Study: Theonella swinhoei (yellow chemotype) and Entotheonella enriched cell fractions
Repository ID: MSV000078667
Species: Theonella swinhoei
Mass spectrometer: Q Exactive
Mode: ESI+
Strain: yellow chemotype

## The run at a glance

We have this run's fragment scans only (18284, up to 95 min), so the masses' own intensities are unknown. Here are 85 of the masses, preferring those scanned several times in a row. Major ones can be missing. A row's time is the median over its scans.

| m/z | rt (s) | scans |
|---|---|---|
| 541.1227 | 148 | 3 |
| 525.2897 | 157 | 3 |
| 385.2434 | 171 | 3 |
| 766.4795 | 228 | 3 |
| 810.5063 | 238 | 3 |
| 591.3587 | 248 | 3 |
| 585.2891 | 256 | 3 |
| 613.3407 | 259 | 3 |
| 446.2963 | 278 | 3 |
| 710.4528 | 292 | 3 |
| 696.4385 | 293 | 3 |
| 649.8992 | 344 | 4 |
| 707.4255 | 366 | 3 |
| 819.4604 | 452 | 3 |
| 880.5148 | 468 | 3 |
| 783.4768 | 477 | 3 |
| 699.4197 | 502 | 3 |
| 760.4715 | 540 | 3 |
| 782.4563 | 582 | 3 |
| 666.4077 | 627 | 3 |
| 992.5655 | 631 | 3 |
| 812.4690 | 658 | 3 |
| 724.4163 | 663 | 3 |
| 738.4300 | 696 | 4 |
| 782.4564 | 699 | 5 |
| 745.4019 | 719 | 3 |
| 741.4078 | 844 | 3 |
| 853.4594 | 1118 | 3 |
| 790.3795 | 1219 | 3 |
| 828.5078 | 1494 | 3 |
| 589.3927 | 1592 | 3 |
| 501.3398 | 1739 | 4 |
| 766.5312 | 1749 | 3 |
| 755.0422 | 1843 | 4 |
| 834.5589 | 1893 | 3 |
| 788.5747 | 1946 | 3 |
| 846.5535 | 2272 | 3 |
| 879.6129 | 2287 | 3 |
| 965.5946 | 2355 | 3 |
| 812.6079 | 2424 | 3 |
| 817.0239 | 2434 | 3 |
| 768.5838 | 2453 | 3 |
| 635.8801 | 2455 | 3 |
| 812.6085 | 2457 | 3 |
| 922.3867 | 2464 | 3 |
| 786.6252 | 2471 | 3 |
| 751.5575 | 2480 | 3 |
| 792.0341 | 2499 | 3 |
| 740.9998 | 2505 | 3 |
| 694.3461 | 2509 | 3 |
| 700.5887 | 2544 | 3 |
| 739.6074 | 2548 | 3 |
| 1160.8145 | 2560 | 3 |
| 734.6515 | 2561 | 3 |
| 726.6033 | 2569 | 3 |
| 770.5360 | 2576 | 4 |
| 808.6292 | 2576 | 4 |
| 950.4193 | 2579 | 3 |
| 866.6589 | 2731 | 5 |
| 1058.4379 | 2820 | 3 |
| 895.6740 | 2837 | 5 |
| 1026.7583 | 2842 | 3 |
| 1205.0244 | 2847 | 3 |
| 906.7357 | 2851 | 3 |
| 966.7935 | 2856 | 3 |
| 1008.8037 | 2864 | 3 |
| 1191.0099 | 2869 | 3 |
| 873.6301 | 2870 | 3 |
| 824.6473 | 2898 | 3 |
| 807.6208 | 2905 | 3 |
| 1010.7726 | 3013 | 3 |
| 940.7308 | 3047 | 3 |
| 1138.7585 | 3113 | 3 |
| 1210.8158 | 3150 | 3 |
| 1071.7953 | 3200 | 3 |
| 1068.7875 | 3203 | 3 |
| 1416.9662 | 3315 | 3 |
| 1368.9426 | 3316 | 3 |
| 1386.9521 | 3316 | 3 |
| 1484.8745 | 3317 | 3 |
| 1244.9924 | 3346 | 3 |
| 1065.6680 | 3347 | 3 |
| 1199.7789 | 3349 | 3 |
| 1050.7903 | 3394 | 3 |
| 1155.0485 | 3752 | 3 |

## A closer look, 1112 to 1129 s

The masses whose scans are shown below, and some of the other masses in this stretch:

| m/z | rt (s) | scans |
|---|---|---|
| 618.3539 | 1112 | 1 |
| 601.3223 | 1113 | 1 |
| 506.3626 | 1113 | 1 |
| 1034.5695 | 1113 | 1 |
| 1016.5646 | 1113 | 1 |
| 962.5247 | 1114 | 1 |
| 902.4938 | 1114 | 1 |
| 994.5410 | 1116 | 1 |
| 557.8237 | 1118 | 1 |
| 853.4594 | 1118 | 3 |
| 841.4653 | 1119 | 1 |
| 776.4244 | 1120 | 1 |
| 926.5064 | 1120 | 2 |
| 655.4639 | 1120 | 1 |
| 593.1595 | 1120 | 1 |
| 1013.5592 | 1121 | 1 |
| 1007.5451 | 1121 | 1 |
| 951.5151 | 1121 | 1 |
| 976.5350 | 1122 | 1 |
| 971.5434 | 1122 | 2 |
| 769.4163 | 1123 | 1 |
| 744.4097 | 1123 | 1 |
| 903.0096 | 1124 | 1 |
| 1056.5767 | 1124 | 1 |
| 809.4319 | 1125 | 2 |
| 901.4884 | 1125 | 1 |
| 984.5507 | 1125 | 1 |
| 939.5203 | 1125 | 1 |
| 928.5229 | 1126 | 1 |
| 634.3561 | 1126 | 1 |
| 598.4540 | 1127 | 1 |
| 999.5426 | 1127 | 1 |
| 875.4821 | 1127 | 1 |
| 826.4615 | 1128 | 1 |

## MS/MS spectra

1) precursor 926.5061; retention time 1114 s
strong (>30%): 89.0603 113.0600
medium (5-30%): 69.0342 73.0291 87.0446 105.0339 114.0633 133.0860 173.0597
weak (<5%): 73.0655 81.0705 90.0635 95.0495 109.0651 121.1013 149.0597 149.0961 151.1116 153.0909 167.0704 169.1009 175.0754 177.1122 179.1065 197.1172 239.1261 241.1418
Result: Ion formula probably C47H76NO17+. (p = 0.72).
Assigned peaks:
69.0342 C4H5O+
73.0291 C3H5O2+
87.0446 C4H7O2+
89.0603 C4H9O2+
105.0339 C7H5O+
113.0600 C6H9O2+
175.0754 C11H11O2+

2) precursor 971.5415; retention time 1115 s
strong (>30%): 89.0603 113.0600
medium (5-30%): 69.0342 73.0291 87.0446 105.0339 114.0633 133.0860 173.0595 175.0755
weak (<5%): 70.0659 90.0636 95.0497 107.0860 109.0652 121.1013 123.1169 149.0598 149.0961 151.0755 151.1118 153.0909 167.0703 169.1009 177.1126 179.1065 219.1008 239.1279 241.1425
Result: Small ions: 89.0603 C4H9O2+, 87.0446 C4H7O2+, 73.0291 C3H5O2+. Possible markers: 89.0603 (polyethylene glycol unit).

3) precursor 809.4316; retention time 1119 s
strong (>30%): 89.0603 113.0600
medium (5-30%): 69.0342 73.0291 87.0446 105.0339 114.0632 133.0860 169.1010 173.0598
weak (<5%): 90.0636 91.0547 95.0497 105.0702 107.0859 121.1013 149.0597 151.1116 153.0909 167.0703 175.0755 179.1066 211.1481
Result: Small ions: 89.0603 C4H9O2+, 87.0446 C4H7O2+, 73.0291 C3H5O2+. Possible markers: 89.0603 (polyethylene glycol unit).

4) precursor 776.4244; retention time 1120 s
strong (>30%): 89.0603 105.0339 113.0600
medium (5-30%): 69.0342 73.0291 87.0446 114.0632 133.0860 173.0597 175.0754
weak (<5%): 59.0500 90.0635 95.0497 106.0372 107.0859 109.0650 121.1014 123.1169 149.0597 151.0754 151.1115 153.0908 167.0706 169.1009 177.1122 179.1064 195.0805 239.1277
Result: Small ions: 89.0603 C4H9O2+, 87.0446 C4H7O2+, 73.0291 C3H5O2+. Possible markers: 89.0603 (polyethylene glycol unit).

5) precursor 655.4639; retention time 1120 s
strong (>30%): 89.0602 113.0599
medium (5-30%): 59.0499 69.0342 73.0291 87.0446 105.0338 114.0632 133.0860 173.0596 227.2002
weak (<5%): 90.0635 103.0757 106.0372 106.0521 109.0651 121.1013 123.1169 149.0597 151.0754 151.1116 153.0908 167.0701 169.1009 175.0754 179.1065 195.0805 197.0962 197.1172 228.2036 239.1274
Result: Ion formula probably C33H67O12+. Another ion of the same compound would help confirm this. (p = 0.68).
Assigned peaks:
59.0499 C3H7O+
69.0342 C4H5O+
73.0291 C3H5O2+
87.0446 C4H7O2+
89.0602 C4H9O2+
105.0338 C7H5O+
113.0599 C6H9O2+
175.0754 C11H11O2+
227.2002 C14H27O2+

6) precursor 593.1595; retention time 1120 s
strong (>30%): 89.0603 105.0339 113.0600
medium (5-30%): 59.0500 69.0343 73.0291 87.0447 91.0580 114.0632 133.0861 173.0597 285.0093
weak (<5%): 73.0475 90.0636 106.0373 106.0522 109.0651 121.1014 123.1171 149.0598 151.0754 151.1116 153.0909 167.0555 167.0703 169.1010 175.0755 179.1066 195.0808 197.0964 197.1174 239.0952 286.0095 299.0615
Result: Small ions: 89.0603 C4H9O2+, 87.0447 C4H7O2+, 73.0291 C3H5O2+, 59.0500 C3H7O+. Possible markers: 89.0603 (polyethylene glycol unit).

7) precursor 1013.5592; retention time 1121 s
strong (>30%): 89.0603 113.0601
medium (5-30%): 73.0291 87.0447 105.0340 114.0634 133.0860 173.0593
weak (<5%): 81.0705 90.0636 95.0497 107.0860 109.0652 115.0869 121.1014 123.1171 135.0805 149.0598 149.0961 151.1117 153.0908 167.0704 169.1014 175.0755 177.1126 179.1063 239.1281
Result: Small ions: 89.0603 C4H9O2+, 87.0447 C4H7O2+, 73.0291 C3H5O2+. Possible markers: 89.0603 (polyethylene glycol unit).

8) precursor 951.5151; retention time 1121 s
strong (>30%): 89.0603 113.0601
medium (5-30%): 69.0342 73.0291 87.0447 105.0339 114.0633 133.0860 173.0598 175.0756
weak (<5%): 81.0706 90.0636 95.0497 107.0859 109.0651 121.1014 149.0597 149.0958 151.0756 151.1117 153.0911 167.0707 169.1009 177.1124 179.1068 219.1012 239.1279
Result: Small ions: 89.0603 C4H9O2+, 87.0447 C4H7O2+, 73.0291 C3H5O2+. Possible markers: 89.0603 (polyethylene glycol unit).

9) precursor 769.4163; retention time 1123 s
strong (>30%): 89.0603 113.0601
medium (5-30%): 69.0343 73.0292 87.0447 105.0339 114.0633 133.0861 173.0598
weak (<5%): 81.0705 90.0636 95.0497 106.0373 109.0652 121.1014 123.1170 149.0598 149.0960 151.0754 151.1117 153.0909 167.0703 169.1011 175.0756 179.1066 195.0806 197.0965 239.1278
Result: Small ions: 89.0603 C4H9O2+, 87.0447 C4H7O2+, 73.0292 C3H5O2+. Possible markers: 89.0603 (polyethylene glycol unit).

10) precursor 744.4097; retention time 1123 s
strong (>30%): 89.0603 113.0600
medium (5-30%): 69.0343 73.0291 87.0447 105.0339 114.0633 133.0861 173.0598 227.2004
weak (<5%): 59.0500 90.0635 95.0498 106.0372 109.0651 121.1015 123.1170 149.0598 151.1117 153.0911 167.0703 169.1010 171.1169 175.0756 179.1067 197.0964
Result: Ranked ion formulas (unconfirmed): C44H58NO9+ 0.08. Small ions: 89.0603 C4H9O2+, 87.0447 C4H7O2+, 73.0291 C3H5O2+. Possible markers: 89.0603 (polyethylene glycol unit).

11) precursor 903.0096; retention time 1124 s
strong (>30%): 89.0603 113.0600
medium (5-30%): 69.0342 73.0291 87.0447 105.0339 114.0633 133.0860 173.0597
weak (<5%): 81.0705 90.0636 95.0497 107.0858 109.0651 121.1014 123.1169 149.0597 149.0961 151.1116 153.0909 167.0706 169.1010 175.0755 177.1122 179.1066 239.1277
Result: Small ions: 89.0603 C4H9O2+, 87.0447 C4H7O2+, 73.0291 C3H5O2+. Possible markers: 89.0603 (polyethylene glycol unit).

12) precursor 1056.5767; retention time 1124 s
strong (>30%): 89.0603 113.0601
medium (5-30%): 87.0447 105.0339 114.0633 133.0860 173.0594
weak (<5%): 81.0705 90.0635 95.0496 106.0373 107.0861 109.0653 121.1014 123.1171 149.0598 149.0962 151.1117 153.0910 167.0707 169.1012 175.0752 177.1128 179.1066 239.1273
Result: Ion formula probably C53H86NO20+. (p = 0.57).
Assigned peaks:
87.0447 C4H7O2+
89.0603 C4H9O2+
105.0339 C7H5O+
113.0601 C6H9O2+

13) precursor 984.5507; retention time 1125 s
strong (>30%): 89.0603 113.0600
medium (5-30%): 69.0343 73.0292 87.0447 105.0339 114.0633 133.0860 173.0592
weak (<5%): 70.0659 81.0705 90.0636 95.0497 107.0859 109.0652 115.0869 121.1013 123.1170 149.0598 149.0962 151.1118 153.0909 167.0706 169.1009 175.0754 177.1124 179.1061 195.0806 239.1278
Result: Small ions: 89.0603 C4H9O2+, 87.0447 C4H7O2+, 73.0292 C3H5O2+. Possible markers: 89.0603 (polyethylene glycol unit).

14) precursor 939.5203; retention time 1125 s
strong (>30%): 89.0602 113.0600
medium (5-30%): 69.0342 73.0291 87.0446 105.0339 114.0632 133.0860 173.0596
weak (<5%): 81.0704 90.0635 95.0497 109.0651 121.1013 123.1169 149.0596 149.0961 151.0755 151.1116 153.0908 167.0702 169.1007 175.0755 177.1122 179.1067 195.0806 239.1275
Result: [2M+Na]+ of C20H43O9P; a weak lead is CCCCCCCCCCOCCOCCOCCOCCOCCOP(=O)(O)O or something close to it. Another ion of the same compound would help confirm this. (p = 0.51).
Assigned peaks:
69.0342 C4H5O+
73.0291 C3H5O2+
87.0446 C4H7O2+
89.0602 C4H9O2+
105.0339 C7H5O+
113.0600 C6H9O2+

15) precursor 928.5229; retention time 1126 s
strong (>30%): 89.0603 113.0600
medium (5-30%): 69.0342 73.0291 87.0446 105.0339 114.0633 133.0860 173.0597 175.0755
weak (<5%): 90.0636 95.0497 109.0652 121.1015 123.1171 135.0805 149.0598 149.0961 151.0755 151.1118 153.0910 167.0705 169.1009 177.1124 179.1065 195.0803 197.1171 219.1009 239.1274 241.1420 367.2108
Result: Ion formula probably C47H78NO17+. (p = 0.56).
Assigned peaks:
69.0342 C4H5O+
73.0291 C3H5O2+
87.0446 C4H7O2+
89.0603 C4H9O2+
105.0339 C7H5O+
113.0600 C6H9O2+
167.0705 C9H11O3+
175.0755 C11H11O2+

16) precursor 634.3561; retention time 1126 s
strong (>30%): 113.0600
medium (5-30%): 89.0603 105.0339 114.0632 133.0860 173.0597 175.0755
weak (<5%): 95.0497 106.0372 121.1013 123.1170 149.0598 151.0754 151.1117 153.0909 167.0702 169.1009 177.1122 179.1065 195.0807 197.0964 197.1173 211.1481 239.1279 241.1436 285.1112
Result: Likely formula C34H48O10 ([M+NH4]+, ion C34H52NO10+). (p = 0.79).
Assigned peaks:
105.0339 C7H5O+
113.0600 C6H9O2+
151.1117 C10H15O+
167.0702 C9H11O3+
169.1009 C13H13+
175.0755 C11H11O2+
179.1065 C11H15O2+
197.1173 C11H17O3+

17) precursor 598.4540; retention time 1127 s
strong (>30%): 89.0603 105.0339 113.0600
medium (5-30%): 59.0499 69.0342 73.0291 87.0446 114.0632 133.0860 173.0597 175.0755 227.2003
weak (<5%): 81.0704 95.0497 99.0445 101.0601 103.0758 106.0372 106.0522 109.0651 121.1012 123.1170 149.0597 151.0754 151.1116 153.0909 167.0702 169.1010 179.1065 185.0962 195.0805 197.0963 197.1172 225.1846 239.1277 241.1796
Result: Ranked ion formulas (unconfirmed): C30H64NO10+ 0.08. Small ions: 89.0603 C4H9O2+, 87.0446 C4H7O2+, 73.0291 C3H5O2+, 59.0499 C3H7O+. Possible markers: 89.0603 (polyethylene glycol unit).

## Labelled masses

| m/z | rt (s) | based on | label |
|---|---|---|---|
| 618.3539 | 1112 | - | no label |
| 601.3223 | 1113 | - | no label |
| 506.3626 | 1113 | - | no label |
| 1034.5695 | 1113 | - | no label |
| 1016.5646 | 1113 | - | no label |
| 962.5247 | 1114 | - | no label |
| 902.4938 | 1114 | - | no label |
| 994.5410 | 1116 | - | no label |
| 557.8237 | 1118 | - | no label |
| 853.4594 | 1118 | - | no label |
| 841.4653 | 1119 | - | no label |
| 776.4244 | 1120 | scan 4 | no label |
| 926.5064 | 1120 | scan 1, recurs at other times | tentatively C47H76NO17+ (perhaps background, or a peak's tail) |
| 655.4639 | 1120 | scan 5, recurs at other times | tentatively C33H67O12+ (perhaps background, or a peak's tail) |
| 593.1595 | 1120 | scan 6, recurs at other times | no label (perhaps background, or a peak's tail) |
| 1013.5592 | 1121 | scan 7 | no label |
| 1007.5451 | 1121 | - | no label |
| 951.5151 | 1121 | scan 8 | no label |
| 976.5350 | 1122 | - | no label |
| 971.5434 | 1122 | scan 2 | no label |
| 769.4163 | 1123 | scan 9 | no label |
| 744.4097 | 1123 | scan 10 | no label |
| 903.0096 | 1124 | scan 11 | no label |
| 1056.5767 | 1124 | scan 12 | tentatively C53H86NO20+ |
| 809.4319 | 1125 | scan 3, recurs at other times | no label (perhaps background, or a peak's tail) |
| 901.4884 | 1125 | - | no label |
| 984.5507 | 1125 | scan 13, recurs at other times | no label (perhaps background, or a peak's tail) |
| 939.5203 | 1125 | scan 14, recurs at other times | tentatively CCCCCCCCCCOCCOCCOCCOCCOCCOP(=O)(O)O or an isomer, C20H43O9P [2M+Na]+, usually a lab contaminant (perhaps background, or a peak's tail) |
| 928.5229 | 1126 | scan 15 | tentatively C47H78NO17+ |
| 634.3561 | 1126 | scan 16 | probably C34H48O10 [M+NH4]+ |
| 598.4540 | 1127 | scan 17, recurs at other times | no label (perhaps background, or a peak's tail) |
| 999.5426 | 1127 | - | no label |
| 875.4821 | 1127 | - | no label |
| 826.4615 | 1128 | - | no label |